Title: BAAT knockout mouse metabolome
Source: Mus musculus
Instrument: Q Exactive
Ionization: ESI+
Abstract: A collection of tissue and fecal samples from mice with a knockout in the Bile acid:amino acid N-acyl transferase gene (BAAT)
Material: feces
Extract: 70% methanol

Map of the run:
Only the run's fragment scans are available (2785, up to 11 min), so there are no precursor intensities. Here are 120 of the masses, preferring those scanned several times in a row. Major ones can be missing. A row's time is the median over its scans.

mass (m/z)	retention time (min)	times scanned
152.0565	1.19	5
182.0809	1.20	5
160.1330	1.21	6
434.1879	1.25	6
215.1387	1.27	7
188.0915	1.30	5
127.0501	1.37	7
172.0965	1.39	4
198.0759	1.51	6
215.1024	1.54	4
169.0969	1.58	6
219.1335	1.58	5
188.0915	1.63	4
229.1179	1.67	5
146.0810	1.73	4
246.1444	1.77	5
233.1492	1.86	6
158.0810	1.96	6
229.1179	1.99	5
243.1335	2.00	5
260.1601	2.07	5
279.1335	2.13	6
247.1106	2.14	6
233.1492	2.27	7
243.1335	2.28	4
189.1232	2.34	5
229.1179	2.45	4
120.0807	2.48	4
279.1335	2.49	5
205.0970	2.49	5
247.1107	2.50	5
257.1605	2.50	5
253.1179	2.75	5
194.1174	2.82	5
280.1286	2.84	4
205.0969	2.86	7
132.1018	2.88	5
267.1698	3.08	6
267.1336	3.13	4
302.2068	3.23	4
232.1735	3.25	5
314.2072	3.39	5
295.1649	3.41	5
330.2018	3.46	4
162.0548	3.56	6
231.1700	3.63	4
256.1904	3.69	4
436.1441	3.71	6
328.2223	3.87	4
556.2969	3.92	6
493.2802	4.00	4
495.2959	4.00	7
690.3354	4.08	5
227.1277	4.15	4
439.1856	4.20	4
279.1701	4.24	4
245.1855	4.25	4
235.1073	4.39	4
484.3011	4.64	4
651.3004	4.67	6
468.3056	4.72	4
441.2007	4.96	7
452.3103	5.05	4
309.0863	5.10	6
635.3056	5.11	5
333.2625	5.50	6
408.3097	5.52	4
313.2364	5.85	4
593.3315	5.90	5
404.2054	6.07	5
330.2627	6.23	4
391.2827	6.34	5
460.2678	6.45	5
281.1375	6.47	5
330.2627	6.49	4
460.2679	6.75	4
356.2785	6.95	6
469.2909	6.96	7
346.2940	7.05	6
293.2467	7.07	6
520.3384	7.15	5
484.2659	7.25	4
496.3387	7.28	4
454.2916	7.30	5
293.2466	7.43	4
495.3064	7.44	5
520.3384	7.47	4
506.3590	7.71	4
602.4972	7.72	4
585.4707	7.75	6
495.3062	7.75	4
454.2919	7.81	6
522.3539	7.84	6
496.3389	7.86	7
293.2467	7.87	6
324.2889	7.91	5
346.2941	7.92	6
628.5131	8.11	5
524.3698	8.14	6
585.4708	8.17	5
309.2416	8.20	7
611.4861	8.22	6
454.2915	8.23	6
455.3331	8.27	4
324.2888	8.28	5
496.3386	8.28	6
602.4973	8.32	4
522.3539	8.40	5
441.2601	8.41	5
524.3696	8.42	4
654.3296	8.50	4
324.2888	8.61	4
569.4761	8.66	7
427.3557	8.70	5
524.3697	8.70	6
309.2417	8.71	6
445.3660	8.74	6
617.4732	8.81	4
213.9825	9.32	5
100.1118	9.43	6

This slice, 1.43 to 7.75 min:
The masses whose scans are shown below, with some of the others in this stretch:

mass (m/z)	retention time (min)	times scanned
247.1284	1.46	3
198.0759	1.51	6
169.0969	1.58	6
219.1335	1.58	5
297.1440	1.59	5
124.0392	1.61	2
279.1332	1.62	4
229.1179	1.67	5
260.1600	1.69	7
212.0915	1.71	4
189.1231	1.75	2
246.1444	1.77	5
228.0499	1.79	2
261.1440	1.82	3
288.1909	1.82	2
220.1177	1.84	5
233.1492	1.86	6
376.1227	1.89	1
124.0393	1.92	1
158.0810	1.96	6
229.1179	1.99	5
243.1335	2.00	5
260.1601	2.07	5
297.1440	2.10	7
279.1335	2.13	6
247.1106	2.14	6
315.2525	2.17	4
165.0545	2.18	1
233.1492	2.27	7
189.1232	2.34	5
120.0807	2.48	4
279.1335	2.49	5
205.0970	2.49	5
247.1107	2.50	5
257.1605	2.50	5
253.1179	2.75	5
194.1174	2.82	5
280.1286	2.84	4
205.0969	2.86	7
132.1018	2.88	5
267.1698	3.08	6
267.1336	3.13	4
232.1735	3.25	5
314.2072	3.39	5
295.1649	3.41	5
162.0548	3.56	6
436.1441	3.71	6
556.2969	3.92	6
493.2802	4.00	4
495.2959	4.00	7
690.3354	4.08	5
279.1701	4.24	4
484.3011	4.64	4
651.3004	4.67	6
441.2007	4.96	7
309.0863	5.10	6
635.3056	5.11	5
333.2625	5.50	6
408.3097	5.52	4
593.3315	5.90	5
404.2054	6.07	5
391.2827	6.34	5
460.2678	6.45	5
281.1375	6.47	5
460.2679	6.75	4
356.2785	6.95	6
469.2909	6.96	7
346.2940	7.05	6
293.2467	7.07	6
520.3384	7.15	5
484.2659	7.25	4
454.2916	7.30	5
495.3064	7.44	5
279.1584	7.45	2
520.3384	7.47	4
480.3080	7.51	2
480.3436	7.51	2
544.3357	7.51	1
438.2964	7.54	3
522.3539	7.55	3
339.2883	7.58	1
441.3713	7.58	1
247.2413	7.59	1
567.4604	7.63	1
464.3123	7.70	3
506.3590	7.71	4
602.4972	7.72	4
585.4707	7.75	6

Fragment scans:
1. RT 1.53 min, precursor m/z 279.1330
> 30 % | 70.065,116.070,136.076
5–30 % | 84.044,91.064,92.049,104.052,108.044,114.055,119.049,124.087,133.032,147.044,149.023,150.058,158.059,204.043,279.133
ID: C14H18N2O4, [M+H]+: tyrosyl-proline or an isomer (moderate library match). NC(Cc1ccc(O)cc1)C(=O)N1CCCC1C(=O)O.
Assigned peaks:
  m/z 279.133 precursor
  m/z 147.044 C9H7O2+
  m/z 136.076 C8H10NO+
  m/z 119.049 C8H7O+
  m/z 116.070 C5H10NO2+
  m/z 114.055 C5H8NO2+
  m/z 70.065 C4H8N+

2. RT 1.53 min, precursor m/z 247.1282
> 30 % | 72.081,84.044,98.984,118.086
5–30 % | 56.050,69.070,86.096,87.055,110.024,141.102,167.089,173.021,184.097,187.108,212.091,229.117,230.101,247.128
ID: Ion C10H19N2O5+, likely [M+H]+ of C10H18N2O5; structure open.
Assigned peaks:
  m/z 247.128 precursor
  m/z 230.101 C10H16NO5+ loss of NH3
  m/z 229.117 C10H17N2O4+ loss of H2O
  m/z 212.091 C10H14NO4+ loss of H2O + NH3
  m/z 187.108 C8H15N2O3+ loss of C2H4O2
  m/z 184.097 C9H14NO3+ loss of CH5NO2
  m/z 141.102 C7H13N2O+
  m/z 118.086 C5H12NO2+
  m/z 110.024 C5H4NO2+
  m/z 87.055 C3H7N2O+
  m/z 86.096 C5H12N+
  m/z 84.044 C4H6NO+
  m/z 72.081 C4H10N+
  m/z 69.070 C5H9+
  m/z 56.050 C3H6N+
Ranked candidates for C10H18N2O5 [M+H]+:
  gamma-glutamylvaline, CC(C)C(NC(=O)CCC(N)C(=O)O)C(=O)O 0.25
  H-glu-val-oh, CC(C)C(NC(=O)C(N)CCC(=O)O)C(=O)O 0.07
  Asp-Ile, CCC(C)C(NC(=O)C(N)CC(=O)O)C(=O)O 0.05
  2-amino-5-[[(1S)-1-carboxybutyl]amino]-5-oxopentanoic acid, CCCC(NC(=O)CCC(N)C(=O)O)C(=O)O 0.04
  not listed 0.59

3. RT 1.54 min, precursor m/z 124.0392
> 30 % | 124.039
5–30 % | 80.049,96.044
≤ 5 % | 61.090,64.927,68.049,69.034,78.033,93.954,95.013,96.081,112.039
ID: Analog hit: 3-amino-4-hydroxybenzoic acid | Nc1cc(C(=O)O)ccc1O | [M+H-H2O]+ | delta -12.0000 | -C. That gives C6H6NO2+. The scaffold is a hypothesis.
Assigned peaks:
  m/z 124.039 precursor
  m/z 96.044 C5H6NO+ loss of CO
  m/z 95.013 C5H3O2+ loss of CH3N
  m/z 80.049 C5H6N+ loss of CO2
  m/z 78.033 C5H4N+ loss of CH2O2
  m/z 69.034 C4H5O+ loss of C2HNO
  m/z 68.049 C4H6N+ loss of C2O2

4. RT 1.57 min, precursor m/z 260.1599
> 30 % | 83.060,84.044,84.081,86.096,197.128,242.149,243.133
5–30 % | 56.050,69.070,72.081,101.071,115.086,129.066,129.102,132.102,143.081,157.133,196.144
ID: Ion C11H22N3O4+, likely [M+H]+ of C11H21N3O4; structure open. Likely class: Carboxylic acids and derivatives.
Assigned peaks:
  m/z 243.133 C11H19N2O4+ loss of NH3
  m/z 242.149 C11H20N3O3+ loss of H2O
  m/z 197.128 C10H17N2O2+ loss of CH5NO2
  m/z 196.144 C10H18N3O+ loss of CH2O2 + H2O
  m/z 157.133 C8H17N2O+
  m/z 143.081 C6H11N2O2+
  m/z 132.102 C6H14NO2+
  m/z 129.102 C6H13N2O+
  m/z 129.066 C5H9N2O2+
  m/z 115.086 C5H11N2O+
  m/z 101.071 C4H9N2O+
  m/z 86.096 C5H12N+
  m/z 84.081 C5H10N+
  m/z 84.044 C4H6NO+
  m/z 83.060 C4H7N2+
  m/z 72.081 C4H10N+
  m/z 69.070 C5H9+
  m/z 56.050 C3H6N+
Ranked candidates for C11H21N3O4 [M+H]+:
  Gln-Ile, CCC(C)C(NC(=O)C(N)CCC(N)=O)C(=O)O 0.10
  Gln-Leu, CC(C)CC(NC(=O)C(N)CCC(N)=O)C(=O)O 0.06
  not listed 0.84

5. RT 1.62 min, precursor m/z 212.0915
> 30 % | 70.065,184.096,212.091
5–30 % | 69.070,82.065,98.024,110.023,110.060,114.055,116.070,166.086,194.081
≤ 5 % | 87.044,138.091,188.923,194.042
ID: Composition C10H14NO4+; not identified further.
Assigned peaks:
  m/z 212.091 precursor
  m/z 194.081 C10H12NO3+ loss of H2O
  m/z 184.096 C9H14NO3+ loss of CO
  m/z 166.086 C9H12NO2+ loss of CH2O2
  m/z 138.091 C8H12NO+ loss of C2H2O3
  m/z 116.070 C5H10NO2+ loss of C5H4O2
  m/z 114.055 C5H8NO2+ loss of C5H6O2
  m/z 110.060 C6H8NO+
  m/z 110.023 C5H4NO2+
  m/z 98.024 C4H4NO2+
  m/z 87.044 C4H7O2+
  m/z 82.065 C5H8N+
  m/z 70.065 C4H8N+
  m/z 69.070 C5H9+

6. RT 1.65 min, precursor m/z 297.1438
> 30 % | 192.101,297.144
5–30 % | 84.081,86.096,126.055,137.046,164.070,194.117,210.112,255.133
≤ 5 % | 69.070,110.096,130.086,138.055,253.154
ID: Ion C14H21N2O5+, likely [M+H]+ of C14H20N2O5; structure open.
Assigned peaks:
  m/z 297.144 precursor
  m/z 255.133 C12H19N2O4+ loss of C2H2O
  m/z 253.154 C13H21N2O3+ loss of CO2
  m/z 210.112 C11H16NO3+ loss of C3H5NO2
  m/z 194.117 C11H16NO2+
  m/z 192.101 C11H14NO2+
  m/z 164.070 C9H10NO2+
  m/z 138.055 C7H8NO2+
  m/z 130.086 C6H12NO2+
  m/z 126.055 C6H8NO2+
  m/z 110.096 C7H12N+
  m/z 86.096 C5H12N+
  m/z 84.081 C5H10N+
  m/z 69.070 C5H9+
Ranked candidates for C14H20N2O5 [M+H]+:
  CC(=O)NC(CCCCn1cc(O)c(=O)cc1C)C(=O)O (in silico) 0.07
  CC(=O)NC(CCCCn1ccc(=O)c(O)c1C)C(=O)O (in silico) 0.05
  CC(=O)NC(CCCCNCC(=O)c1ccco1)C(=O)O (in silico) 0.04
  not listed 0.84

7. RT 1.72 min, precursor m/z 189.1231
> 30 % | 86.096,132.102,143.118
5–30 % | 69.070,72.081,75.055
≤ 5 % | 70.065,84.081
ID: Ion C8H17N2O3+, likely [M+H]+ of C8H16N2O3; structure open. Likely class: Carboxylic acids and derivatives.
Assigned peaks:
  m/z 143.118 C7H15N2O+ loss of CH2O2
  m/z 132.102 C6H14NO2+ loss of C2H3NO
  m/z 86.096 C5H12N+
  m/z 84.081 C5H10N+
  m/z 75.055 C2H7N2O+
  m/z 72.081 C4H10N+
  m/z 70.065 C4H8N+
  m/z 69.070 C5H9+
Ranked candidates for C8H16N2O3 [M+H]+:
  Gly-Ile, CCC(C)C(NC(=O)CN)C(=O)O 0.15
  Gly-Leu, CC(C)CC(NC(=O)CN)C(=O)O 0.12
  not listed 0.73

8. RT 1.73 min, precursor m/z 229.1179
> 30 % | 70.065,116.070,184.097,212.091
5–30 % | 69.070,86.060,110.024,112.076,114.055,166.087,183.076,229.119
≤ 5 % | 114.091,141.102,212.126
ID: Composition C10H17N2O4+; not identified further.
Assigned peaks:
  m/z 229.119 precursor
  m/z 212.091 C10H14NO4+ loss of NH3
  m/z 184.097 C9H14NO3+ loss of CH3NO
  m/z 183.076 C8H11N2O3+ loss of C2H6O
  m/z 166.087 C9H12NO2+ loss of CH5NO2
  m/z 141.102 C7H13N2O+ loss of C3H4O3
  m/z 116.070 C5H10NO2+
  m/z 114.091 C6H12NO+
  m/z 114.055 C5H8NO2+
  m/z 112.076 C6H10NO+
  m/z 110.024 C5H4NO2+
  m/z 86.060 C4H8NO+
  m/z 70.065 C4H8N+
  m/z 69.070 C5H9+

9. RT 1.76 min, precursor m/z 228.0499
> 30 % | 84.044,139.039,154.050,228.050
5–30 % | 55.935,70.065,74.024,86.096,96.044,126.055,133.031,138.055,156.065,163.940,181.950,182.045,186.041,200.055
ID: Composition C9H10NO6+; not identified further.
Assigned peaks:
  m/z 228.050 precursor
  m/z 200.055 C8H10NO5+ loss of CO
  m/z 182.045 C8H8NO4+ loss of CH2O2
  m/z 156.065 C7H10NO3+ loss of C2O3
  m/z 154.050 C7H8NO3+ loss of C2H2O3
  m/z 139.039 C7H7O3+ loss of C2H3NO3
  m/z 138.055 C7H8NO2+ loss of C2H2O4
  m/z 126.055 C6H8NO2+
  m/z 96.044 C5H6NO+
  m/z 84.044 C4H6NO+
  m/z 74.024 C2H4NO2+

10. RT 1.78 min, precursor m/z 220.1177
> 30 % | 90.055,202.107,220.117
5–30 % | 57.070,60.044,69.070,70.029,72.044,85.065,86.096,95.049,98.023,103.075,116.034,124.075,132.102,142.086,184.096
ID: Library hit: pantothenic acid; C9H17NO5; [M+H]+; CC(C)(CO)C(O)C(=O)NCCC(=O)O. Stereochemistry is not determined.
Assigned peaks:
  m/z 220.117 precursor
  m/z 202.107 C9H16NO4+ loss of H2O
  m/z 184.096 C9H14NO3+ loss of 2 H2O
  m/z 142.086 C7H12NO2+ loss of C2H6O3
  m/z 124.075 C7H10NO+
  m/z 116.034 C4H6NO3+ (*C(=O)NCCC(=O)O)
  m/z 103.075 C5H11O2+ (*C(O)C(C)(C)CO)
  m/z 98.023 C4H4NO2+
  m/z 95.049 C6H7O+
  m/z 90.055 C3H8NO2+
  m/z 86.096 C5H12N+
  m/z 85.065 C5H9O+
  m/z 72.044 C3H6NO+
  m/z 70.029 C3H4NO+
  m/z 69.070 C5H9+
  m/z 57.070 C4H9+

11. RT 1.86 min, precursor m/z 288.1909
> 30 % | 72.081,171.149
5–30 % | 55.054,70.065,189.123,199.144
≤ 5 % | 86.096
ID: Ion C13H26N3O4+, likely [M+H]+ of C13H25N3O4; structure open.
Assigned peaks:
  m/z 199.144 C10H19N2O2+ loss of C3H7NO2
  m/z 189.123 C8H17N2O3+ loss of C5H9NO
  m/z 171.149 C9H19N2O+
  m/z 86.096 C5H12N+
  m/z 72.081 C4H10N+
  m/z 70.065 C4H8N+
  m/z 55.054 C4H7+
Ranked candidates for C13H25N3O4 [M+H]+:
  Val-Val-Ala, CC(NC(=O)C(NC(=O)C(N)C(C)C)C(C)C)C(=O)O 0.27
  Val-Ala-Val, CC(NC(=O)C(N)C(C)C)C(=O)NC(C(=O)O)C(C)C 0.07
  not listed 0.66

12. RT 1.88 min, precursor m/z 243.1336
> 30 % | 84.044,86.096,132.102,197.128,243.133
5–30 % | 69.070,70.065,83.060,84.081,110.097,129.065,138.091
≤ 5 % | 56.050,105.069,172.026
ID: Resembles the [M+H]+ spectrum of Pyroglutamylvaline (CC(C)C(NC(=O)C1CCC(=O)N1)C(=O)O, m/z 229.1183); the precursor differs by +CH2. Likely C11H18N2O4, observed as [M+H]+. The scaffold is a hypothesis.
Assigned peaks:
  m/z 243.133 precursor
  m/z 197.128 C10H17N2O2+ loss of CH2O2
  m/z 138.091 C8H12NO+
  m/z 132.102 C6H14NO2+
  m/z 129.065 C5H9N2O2+
  m/z 86.096 C5H12N+
  m/z 84.081 C5H10N+
  m/z 84.044 C4H6NO+
  m/z 70.065 C4H8N+
  m/z 69.070 C5H9+
  m/z 56.050 C3H6N+

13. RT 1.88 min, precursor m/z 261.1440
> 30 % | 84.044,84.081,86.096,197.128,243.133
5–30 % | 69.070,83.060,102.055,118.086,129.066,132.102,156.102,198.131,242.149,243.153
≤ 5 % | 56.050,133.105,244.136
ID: Ion C11H21N2O5+, likely [M+H]+ of C11H20N2O5; structure open.
Assigned peaks:
  m/z 243.133 C11H19N2O4+ loss of H2O
  m/z 197.128 C10H17N2O2+ loss of CH2O2 + H2O
  m/z 156.102 C8H14NO2+
  m/z 132.102 C6H14NO2+
  m/z 129.066 C5H9N2O2+
  m/z 118.086 C5H12NO2+
  m/z 102.055 C4H8NO2+
  m/z 86.096 C5H12N+
  m/z 84.081 C5H10N+
  m/z 84.044 C4H6NO+
  m/z 83.060 C4H7N2+
  m/z 69.070 C5H9+
  m/z 56.050 C3H6N+
Ranked candidates for C11H20N2O5 [M+H]+:
  glutamylisoleucine, CCC(C)C(NC(=O)C(N)CCC(=O)O)C(=O)O 0.43
  Glu-Leu, CC(C)CC(NC(=O)C(N)CCC(=O)O)C(=O)O 0.03
  gamma-Glu-Ile, CCC(C)C(NC(=O)CCC(N)C(=O)O)C(=O)O 0.03
  not listed 0.51

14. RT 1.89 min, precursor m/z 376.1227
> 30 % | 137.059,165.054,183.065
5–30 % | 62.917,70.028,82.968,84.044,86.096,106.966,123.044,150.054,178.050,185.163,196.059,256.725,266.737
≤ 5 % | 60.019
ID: Ion C15H22NO10+, likely [M+NH4]+ of C15H18O10; structure open.
Assigned peaks:
  m/z 196.059 C9H10NO4+
  m/z 183.065 C9H11O4+
  m/z 178.050 C9H8NO3+
  m/z 165.054 C9H9O3+
  m/z 150.054 C8H8NO2+
  m/z 137.059 C8H9O2+
  m/z 123.044 C7H7O2+

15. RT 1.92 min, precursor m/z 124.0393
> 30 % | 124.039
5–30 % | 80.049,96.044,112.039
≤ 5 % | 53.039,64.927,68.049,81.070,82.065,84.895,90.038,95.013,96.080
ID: Composition C6H6NO2+; not identified further.
Assigned peaks:
  m/z 124.039 precursor
  m/z 96.044 C5H6NO+ loss of CO
  m/z 95.013 C5H3O2+ loss of CH3N
  m/z 80.049 C5H6N+ loss of CO2
  m/z 68.049 C4H6N+ loss of C2O2
  m/z 53.039 C4H5+ loss of C2HNO2

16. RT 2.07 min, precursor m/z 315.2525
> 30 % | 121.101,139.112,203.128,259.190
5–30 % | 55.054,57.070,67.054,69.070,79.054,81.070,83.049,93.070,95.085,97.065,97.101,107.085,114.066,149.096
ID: [M+H]+ of Dibutyl sebacate (C18H34O4); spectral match. CCCCOC(=O)CCCCCCCCC(=O)OCCCC.
Assigned peaks:
  m/z 259.190 C14H27O4+ (*OC(=O)CCCCCCCCC(=O)OCCCC)
  m/z 203.128 C10H19O4+
  m/z 149.096 C10H13O+
  m/z 139.112 C9H15O+
  m/z 121.101 C9H13+
  m/z 107.085 C8H11+
  m/z 97.101 C7H13+
  m/z 97.065 C6H9O+
  m/z 95.085 C7H11+
  m/z 93.070 C7H9+
  m/z 83.049 C5H7O+
  m/z 81.070 C6H9+
  m/z 79.054 C6H7+
  m/z 69.070 C5H9+
  m/z 67.054 C5H7+
  m/z 57.070 C4H9+ (*CCCC)
  m/z 55.054 C4H7+

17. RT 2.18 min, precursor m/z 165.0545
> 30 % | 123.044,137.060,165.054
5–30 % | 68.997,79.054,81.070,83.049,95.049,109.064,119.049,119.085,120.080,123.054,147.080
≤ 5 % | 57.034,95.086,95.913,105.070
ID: Composition C9H9O3+; not identified further.
Assigned peaks:
  m/z 165.054 precursor
  m/z 137.060 C8H9O2+ loss of CO
  m/z 123.044 C7H7O2+ loss of C2H2O
  m/z 119.049 C8H7O+ loss of CH2O2
  m/z 109.064 C7H9O+ loss of C2O2
  m/z 95.049 C6H7O+ loss of C3H2O2
  m/z 83.049 C5H7O+ loss of C4H2O2
  m/z 81.070 C6H9+ loss of C3O3
  m/z 79.054 C6H7+ loss of C3H2O3
  m/z 68.997 C3HO2+ loss of C6H8O
  m/z 57.034 C3H5O+

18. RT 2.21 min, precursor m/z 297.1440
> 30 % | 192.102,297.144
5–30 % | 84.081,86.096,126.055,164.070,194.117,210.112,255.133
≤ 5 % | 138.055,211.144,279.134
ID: Ion C14H21N2O5+, likely [M+H]+ of C14H20N2O5; structure open. Likely class: Carboxylic acids and derivatives.
Assigned peaks:
  m/z 297.144 precursor
  m/z 279.134 C14H19N2O4+ loss of H2O
  m/z 255.133 C12H19N2O4+ loss of C2H2O
  m/z 211.144 C11H19N2O2+ loss of C3H2O3
  m/z 210.112 C11H16NO3+ loss of C3H5NO2
  m/z 194.117 C11H16NO2+
  m/z 192.102 C11H14NO2+
  m/z 164.070 C9H10NO2+
  m/z 138.055 C7H8NO2+
  m/z 126.055 C6H8NO2+
  m/z 86.096 C5H12N+
  m/z 84.081 C5H10N+
Ranked candidates for C14H20N2O5 [M+H]+:
  CC(=O)NC(CCCCn1cc(O)c(=O)cc1C)C(=O)O (in silico) 0.07
  CC(=O)NC(CCCCn1ccc(=O)c(O)c1C)C(=O)O (in silico) 0.05
  CC(=O)NC(CCCCNCC(=O)c1ccco1)C(=O)O (in silico) 0.04
  not listed 0.84

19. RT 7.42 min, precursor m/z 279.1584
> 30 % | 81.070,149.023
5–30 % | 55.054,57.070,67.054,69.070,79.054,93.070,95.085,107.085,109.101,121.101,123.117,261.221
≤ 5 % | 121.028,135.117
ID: Tentative: Dibutyl phthalate (C16H22O4, [M+H]+), O(CCCC)C(=O)c1ccccc1C(=O)OCCCC, or a close isomer.
Assigned peaks:
  m/z 149.023 C8H5O3+
  m/z 135.117 C10H15+
  m/z 123.117 C9H15+
  m/z 121.101 C9H13+
  m/z 121.028 C7H5O2+
  m/z 109.101 C8H13+
  m/z 95.085 C7H11+
  m/z 93.070 C7H9+
  m/z 81.070 C6H9+
  m/z 69.070 C5H9+
  m/z 67.054 C5H7+
  m/z 55.054 C4H7+

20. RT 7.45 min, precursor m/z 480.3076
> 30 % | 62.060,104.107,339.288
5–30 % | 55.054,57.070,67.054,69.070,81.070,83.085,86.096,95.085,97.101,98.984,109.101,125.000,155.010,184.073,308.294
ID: Composition C23H47NO7P+; not identified further.
Assigned peaks:
  m/z 339.288 C21H39O3+
  m/z 308.294 C20H38NO+
  m/z 184.073 C5H15NO4P+
  m/z 155.010 C3H8O5P+
  m/z 125.000 C2H6O4P+
  m/z 109.101 C8H13+
  m/z 104.107 C5H14NO+
  m/z 98.984 H4O4P+
  m/z 97.101 C7H13+
  m/z 95.085 C7H11+
  m/z 86.096 C5H12N+
  m/z 83.085 C6H11+
  m/z 81.070 C6H9+
  m/z 69.070 C5H9+
  m/z 67.054 C5H7+
  m/z 62.060 C2H8NO+
  m/z 57.070 C4H9+
  m/z 55.054 C4H7+

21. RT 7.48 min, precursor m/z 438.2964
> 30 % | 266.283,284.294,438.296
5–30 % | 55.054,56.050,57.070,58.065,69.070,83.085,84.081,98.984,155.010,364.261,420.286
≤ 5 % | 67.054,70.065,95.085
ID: Tentative: LPE O-16:1 (C21H44NO6P, [M+H]+). Double-bond position and branching are not determined.
Assigned peaks:
  m/z 438.296 precursor
  m/z 420.286 C21H43NO5P+ loss of H2O
  m/z 364.261 C18H39NO4P+ loss of C3H6O2
  m/z 284.294 C18H38NO+
  m/z 266.283 C18H36N+
  m/z 155.010 C3H8O5P+
  m/z 98.984 H4O4P+
  m/z 95.085 C7H11+
  m/z 84.081 C5H10N+
  m/z 83.085 C6H11+

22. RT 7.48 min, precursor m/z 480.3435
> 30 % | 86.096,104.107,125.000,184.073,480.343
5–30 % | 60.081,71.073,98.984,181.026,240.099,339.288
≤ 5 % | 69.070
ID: Composition C24H51NO6P+; not identified further. Likely class: Glycerophospholipids.
Assigned peaks:
  m/z 480.343 precursor
  m/z 339.288 C21H39O3+
  m/z 240.099 C8H19NO5P+
  m/z 184.073 C5H15NO4P+
  m/z 181.026 C5H10O5P+
  m/z 125.000 C2H6O4P+
  m/z 104.107 C5H14NO+
  m/z 98.984 H4O4P+
  m/z 86.096 C5H12N+
  m/z 69.070 C5H9+
  m/z 60.081 C3H10N+

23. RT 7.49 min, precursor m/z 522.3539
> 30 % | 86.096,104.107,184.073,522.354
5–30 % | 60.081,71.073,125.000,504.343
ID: LPC 18:1, C26H52NO7P, [M+H]+; lysophosphatidylcholine by its class-specific fragments.
Assigned peaks:
  m/z 522.354 precursor
  m/z 504.343 C26H51NO6P+ loss of H2O
  m/z 184.073 C5H15NO4P+
  m/z 125.000 C2H6O4P+
  m/z 104.107 C5H14NO+
  m/z 86.096 C5H12N+
  m/z 60.081 C3H10N+

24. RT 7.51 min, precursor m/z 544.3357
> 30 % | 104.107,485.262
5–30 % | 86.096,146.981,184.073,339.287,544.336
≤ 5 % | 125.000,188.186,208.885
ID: Appears at about the same time as scan 23, and the two masses fit one molecule, C26H52NO7P, as [M+H]+ there and [M+Na]+ here. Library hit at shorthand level: LPC 18:1 | C26H52NO7P | [M+Na]+.
Assigned peaks:
  m/z 544.336 precursor
  m/z 485.262 C23H43NaO7P+ loss of C3H9N
  m/z 339.287 C19H40NaO3+
  m/z 146.981 C2H5NaO4P+
  m/z 104.107 C5H14NO+
  m/z 86.096 C5H12N+

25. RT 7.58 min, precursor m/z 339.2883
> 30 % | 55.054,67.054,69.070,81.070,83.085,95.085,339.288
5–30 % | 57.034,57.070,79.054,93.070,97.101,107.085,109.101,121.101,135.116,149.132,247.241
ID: Composition C21H39O3+; not identified further. Likely class: Glycerolipids. Possibly formed in the source.
Assigned peaks:
  m/z 339.288 precursor
  m/z 247.241 C18H31+ loss of C3H8O3
  m/z 149.132 C11H17+
  m/z 135.116 C10H15+
  m/z 121.101 C9H13+
  m/z 109.101 C8H13+
  m/z 107.085 C8H11+
  m/z 97.101 C7H13+
  m/z 95.085 C7H11+
  m/z 93.070 C7H9+
  m/z 83.085 C6H11+
  m/z 81.070 C6H9+
  m/z 79.054 C6H7+
  m/z 69.070 C5H9+
  m/z 67.054 C5H7+
  m/z 57.070 C4H9+
  m/z 57.034 C3H5O+
  m/z 55.054 C4H7+

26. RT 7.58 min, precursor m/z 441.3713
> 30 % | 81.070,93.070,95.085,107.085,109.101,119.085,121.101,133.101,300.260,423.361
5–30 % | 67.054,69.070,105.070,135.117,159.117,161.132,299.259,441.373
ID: Composition C30H49O2+; not identified further.
Assigned peaks:
  m/z 441.373 precursor
  m/z 423.361 C30H47O+ loss of H2O
  m/z 161.132 C12H17+
  m/z 159.117 C12H15+
  m/z 135.117 C10H15+
  m/z 133.101 C10H13+
  m/z 121.101 C9H13+
  m/z 119.085 C9H11+
  m/z 109.101 C8H13+
  m/z 107.085 C8H11+
  m/z 105.070 C8H9+
  m/z 95.085 C7H11+
  m/z 93.070 C7H9+
  m/z 81.070 C6H9+
  m/z 69.070 C5H9+
  m/z 67.054 C5H7+

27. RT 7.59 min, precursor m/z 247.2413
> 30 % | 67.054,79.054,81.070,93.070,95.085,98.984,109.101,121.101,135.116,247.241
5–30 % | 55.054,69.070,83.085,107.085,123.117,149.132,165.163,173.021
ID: Composition C18H31+; not identified further.
Assigned peaks:
  m/z 247.241 precursor
  m/z 165.163 C12H21+ loss of C6H10
  m/z 149.132 C11H17+ loss of C7H14
  m/z 135.116 C10H15+
  m/z 123.117 C9H15+
  m/z 121.101 C9H13+
  m/z 109.101 C8H13+
  m/z 107.085 C8H11+
  m/z 95.085 C7H11+
  m/z 93.070 C7H9+
  m/z 83.085 C6H11+
  m/z 81.070 C6H9+
  m/z 79.054 C6H7+
  m/z 69.070 C5H9+
  m/z 67.054 C5H7+
  m/z 55.054 C4H7+

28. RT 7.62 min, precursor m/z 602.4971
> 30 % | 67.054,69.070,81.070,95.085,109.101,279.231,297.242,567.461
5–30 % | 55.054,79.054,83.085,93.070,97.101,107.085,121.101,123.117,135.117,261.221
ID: Composition C34H68NO7+; not identified further.
Assigned peaks:
  m/z 567.461 C34H63O6+ loss of H2O + NH3
  m/z 297.242 C18H33O3+
  m/z 279.231 C18H31O2+
  m/z 261.221 C18H29O+
  m/z 135.117 C10H15+
  m/z 123.117 C9H15+
  m/z 121.101 C9H13+
  m/z 109.101 C8H13+
  m/z 107.085 C8H11+
  m/z 97.101 C7H13+
  m/z 95.085 C7H11+
  m/z 93.070 C7H9+
  m/z 83.085 C6H11+
  m/z 81.070 C6H9+
  m/z 79.054 C6H7+
  m/z 69.070 C5H9+
  m/z 67.054 C5H7+
  m/z 55.054 C4H7+

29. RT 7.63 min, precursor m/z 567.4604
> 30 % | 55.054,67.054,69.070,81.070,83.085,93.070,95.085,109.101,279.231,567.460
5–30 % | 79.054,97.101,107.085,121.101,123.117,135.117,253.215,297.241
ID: Tentative composition C34H63O6+.
Assigned peaks:
  m/z 567.460 precursor
  m/z 297.241 C18H33O3+
  m/z 279.231 C18H31O2+
  m/z 253.215 C16H29O2+
  m/z 135.117 C10H15+
  m/z 123.117 C9H15+
  m/z 121.101 C9H13+
  m/z 109.101 C8H13+
  m/z 107.085 C8H11+
  m/z 97.101 C7H13+
  m/z 95.085 C7H11+
  m/z 93.070 C7H9+
  m/z 83.085 C6H11+
  m/z 81.070 C6H9+
  m/z 79.054 C6H7+
  m/z 69.070 C5H9+
  m/z 67.054 C5H7+
  m/z 55.054 C4H7+

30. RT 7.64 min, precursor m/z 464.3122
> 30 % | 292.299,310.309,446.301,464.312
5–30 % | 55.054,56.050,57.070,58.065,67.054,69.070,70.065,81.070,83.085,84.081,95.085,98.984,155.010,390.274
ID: Ion C23H47NO6P+, likely [M+H]+ of C23H46NO6P; structure open.
Assigned peaks:
  m/z 464.312 precursor
  m/z 446.301 C23H45NO5P+ loss of H2O
  m/z 310.309 C20H40NO+
  m/z 292.299 C20H38N+
  m/z 155.010 C3H8O5P+
  m/z 98.984 H4O4P+
  m/z 95.085 C7H11+
  m/z 84.081 C5H10N+
  m/z 83.085 C6H11+
  m/z 81.070 C6H9+
  m/z 70.065 C4H8N+
  m/z 69.070 C5H9+
  m/z 67.054 C5H7+
  m/z 58.065 C3H8N+
  m/z 57.070 C4H9+
  m/z 56.050 C3H6N+
  m/z 55.054 C4H7+
Ranked candidates for C23H46NO6P [M+H]+:
  CCCCCC=CCC=CCCCCCCCCNCCOP(=O)(O)OCC(O)CO (in silico) 0.13
  not listed 0.87

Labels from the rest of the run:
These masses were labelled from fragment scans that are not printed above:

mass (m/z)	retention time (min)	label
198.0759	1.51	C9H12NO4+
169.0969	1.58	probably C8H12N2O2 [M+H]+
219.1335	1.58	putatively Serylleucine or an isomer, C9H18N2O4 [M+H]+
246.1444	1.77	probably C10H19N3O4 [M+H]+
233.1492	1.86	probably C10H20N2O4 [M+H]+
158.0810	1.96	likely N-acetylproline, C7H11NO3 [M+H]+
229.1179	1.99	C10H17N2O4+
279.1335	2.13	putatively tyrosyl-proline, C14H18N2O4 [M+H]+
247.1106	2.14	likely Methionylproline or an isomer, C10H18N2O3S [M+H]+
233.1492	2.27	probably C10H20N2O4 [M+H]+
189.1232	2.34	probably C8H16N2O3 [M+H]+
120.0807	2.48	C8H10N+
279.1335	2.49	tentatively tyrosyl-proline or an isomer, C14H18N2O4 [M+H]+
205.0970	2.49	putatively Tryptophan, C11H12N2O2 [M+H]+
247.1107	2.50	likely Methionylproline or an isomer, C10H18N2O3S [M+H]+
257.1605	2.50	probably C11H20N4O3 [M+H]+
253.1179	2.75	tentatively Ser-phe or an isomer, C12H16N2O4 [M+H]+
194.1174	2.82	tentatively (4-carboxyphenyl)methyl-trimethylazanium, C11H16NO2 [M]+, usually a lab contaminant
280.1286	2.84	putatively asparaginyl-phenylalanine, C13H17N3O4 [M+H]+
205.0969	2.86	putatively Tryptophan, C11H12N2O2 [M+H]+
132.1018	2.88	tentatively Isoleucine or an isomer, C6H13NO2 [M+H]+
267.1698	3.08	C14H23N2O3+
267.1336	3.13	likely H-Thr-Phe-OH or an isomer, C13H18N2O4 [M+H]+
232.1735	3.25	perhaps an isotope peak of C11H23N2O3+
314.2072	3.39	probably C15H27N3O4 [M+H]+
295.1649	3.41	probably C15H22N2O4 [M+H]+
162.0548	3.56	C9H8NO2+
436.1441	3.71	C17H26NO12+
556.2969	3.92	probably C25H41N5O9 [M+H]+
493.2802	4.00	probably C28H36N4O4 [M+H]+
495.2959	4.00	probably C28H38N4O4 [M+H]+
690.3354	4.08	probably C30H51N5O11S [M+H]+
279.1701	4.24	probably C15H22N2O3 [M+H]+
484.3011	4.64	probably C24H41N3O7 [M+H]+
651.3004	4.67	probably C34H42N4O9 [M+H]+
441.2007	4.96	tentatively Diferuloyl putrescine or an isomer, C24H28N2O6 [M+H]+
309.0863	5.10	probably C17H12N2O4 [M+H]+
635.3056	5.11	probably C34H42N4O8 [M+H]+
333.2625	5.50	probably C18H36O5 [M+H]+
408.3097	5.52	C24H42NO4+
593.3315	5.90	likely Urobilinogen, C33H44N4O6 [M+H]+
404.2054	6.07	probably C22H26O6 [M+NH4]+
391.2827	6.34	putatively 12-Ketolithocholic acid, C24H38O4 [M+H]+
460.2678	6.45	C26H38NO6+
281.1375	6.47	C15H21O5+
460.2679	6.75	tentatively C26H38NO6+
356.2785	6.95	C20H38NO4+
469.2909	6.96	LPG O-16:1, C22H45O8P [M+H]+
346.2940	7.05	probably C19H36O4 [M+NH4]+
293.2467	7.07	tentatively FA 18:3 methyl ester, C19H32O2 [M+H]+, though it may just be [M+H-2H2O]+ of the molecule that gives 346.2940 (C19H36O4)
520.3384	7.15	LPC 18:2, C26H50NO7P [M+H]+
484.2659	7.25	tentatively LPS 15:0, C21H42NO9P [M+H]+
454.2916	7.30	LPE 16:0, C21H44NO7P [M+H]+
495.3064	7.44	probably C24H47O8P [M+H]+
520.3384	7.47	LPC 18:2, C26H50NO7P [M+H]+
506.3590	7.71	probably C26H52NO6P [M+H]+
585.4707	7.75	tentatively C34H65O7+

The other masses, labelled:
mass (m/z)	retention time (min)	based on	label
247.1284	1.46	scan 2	probably C10H18N2O5 [M+H]+
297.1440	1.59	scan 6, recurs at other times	probably C14H20N2O5 [M+H]+ (perhaps background, or a peak's tail)
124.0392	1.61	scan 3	C6H6NO2+
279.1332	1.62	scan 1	tentatively tyrosyl-proline or an isomer, C14H18N2O4 [M+H]+
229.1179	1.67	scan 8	C10H17N2O4+
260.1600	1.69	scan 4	probably C11H21N3O4 [M+H]+
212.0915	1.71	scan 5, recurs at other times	C10H14NO4+ (perhaps background, or a peak's tail)
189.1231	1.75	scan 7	probably C8H16N2O3 [M+H]+
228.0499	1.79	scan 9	C9H10NO6+
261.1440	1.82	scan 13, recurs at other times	probably C11H20N2O5 [M+H]+ (perhaps background, or a peak's tail)
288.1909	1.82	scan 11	probably C13H25N3O4 [M+H]+
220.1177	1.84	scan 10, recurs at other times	putatively pantothenic acid, C9H17NO5 [M+H]+ (perhaps background, or a peak's tail)
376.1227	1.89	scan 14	probably C15H18O10 [M+NH4]+
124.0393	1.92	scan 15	C6H6NO2+
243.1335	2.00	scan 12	probably C11H18N2O4 [M+H]+
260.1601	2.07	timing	probably [M+NH4]+ of the molecule that gives 243.1335 (C11H18N2O4)
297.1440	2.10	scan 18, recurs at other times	probably C14H20N2O5 [M+H]+ (perhaps background, or a peak's tail)
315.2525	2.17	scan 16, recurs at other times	putatively Dibutyl sebacate, C18H34O4 [M+H]+, usually a lab contaminant (perhaps background, or a peak's tail)
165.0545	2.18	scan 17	C9H9O3+
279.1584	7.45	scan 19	tentatively Dibutyl phthalate or an isomer, C16H22O4 [M+H]+, usually a lab contaminant
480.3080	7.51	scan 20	C23H47NO7P+
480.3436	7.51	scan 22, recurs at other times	C24H51NO6P+ (perhaps background, or a peak's tail)
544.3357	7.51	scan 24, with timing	probably [M+Na]+ of the molecule that gives 522.3539 (LPC 18:1)
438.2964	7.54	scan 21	tentatively LPE O-16:1 or an isomer, C21H44NO6P [M+H]+
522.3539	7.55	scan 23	LPC 18:1, C26H52NO7P [M+H]+
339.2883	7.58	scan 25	C21H39O3+
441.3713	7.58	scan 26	C30H49O2+
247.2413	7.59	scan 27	C18H31+
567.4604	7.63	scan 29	tentatively C34H63O6+
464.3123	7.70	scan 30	probably C23H46NO6P [M+H]+
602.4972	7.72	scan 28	C34H68NO7+

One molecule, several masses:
- At 2.00 min, 2 masses probably come from one molecule, C11H18N2O4: 243.1335 [M+H]+ and 260.1601 [M+NH4]+.
- At 7.55 min, 2 masses probably come from one molecule, LPC 18:1 (C26H52NO7P): 522.3539 [M+H]+ and 544.3357 [M+Na]+.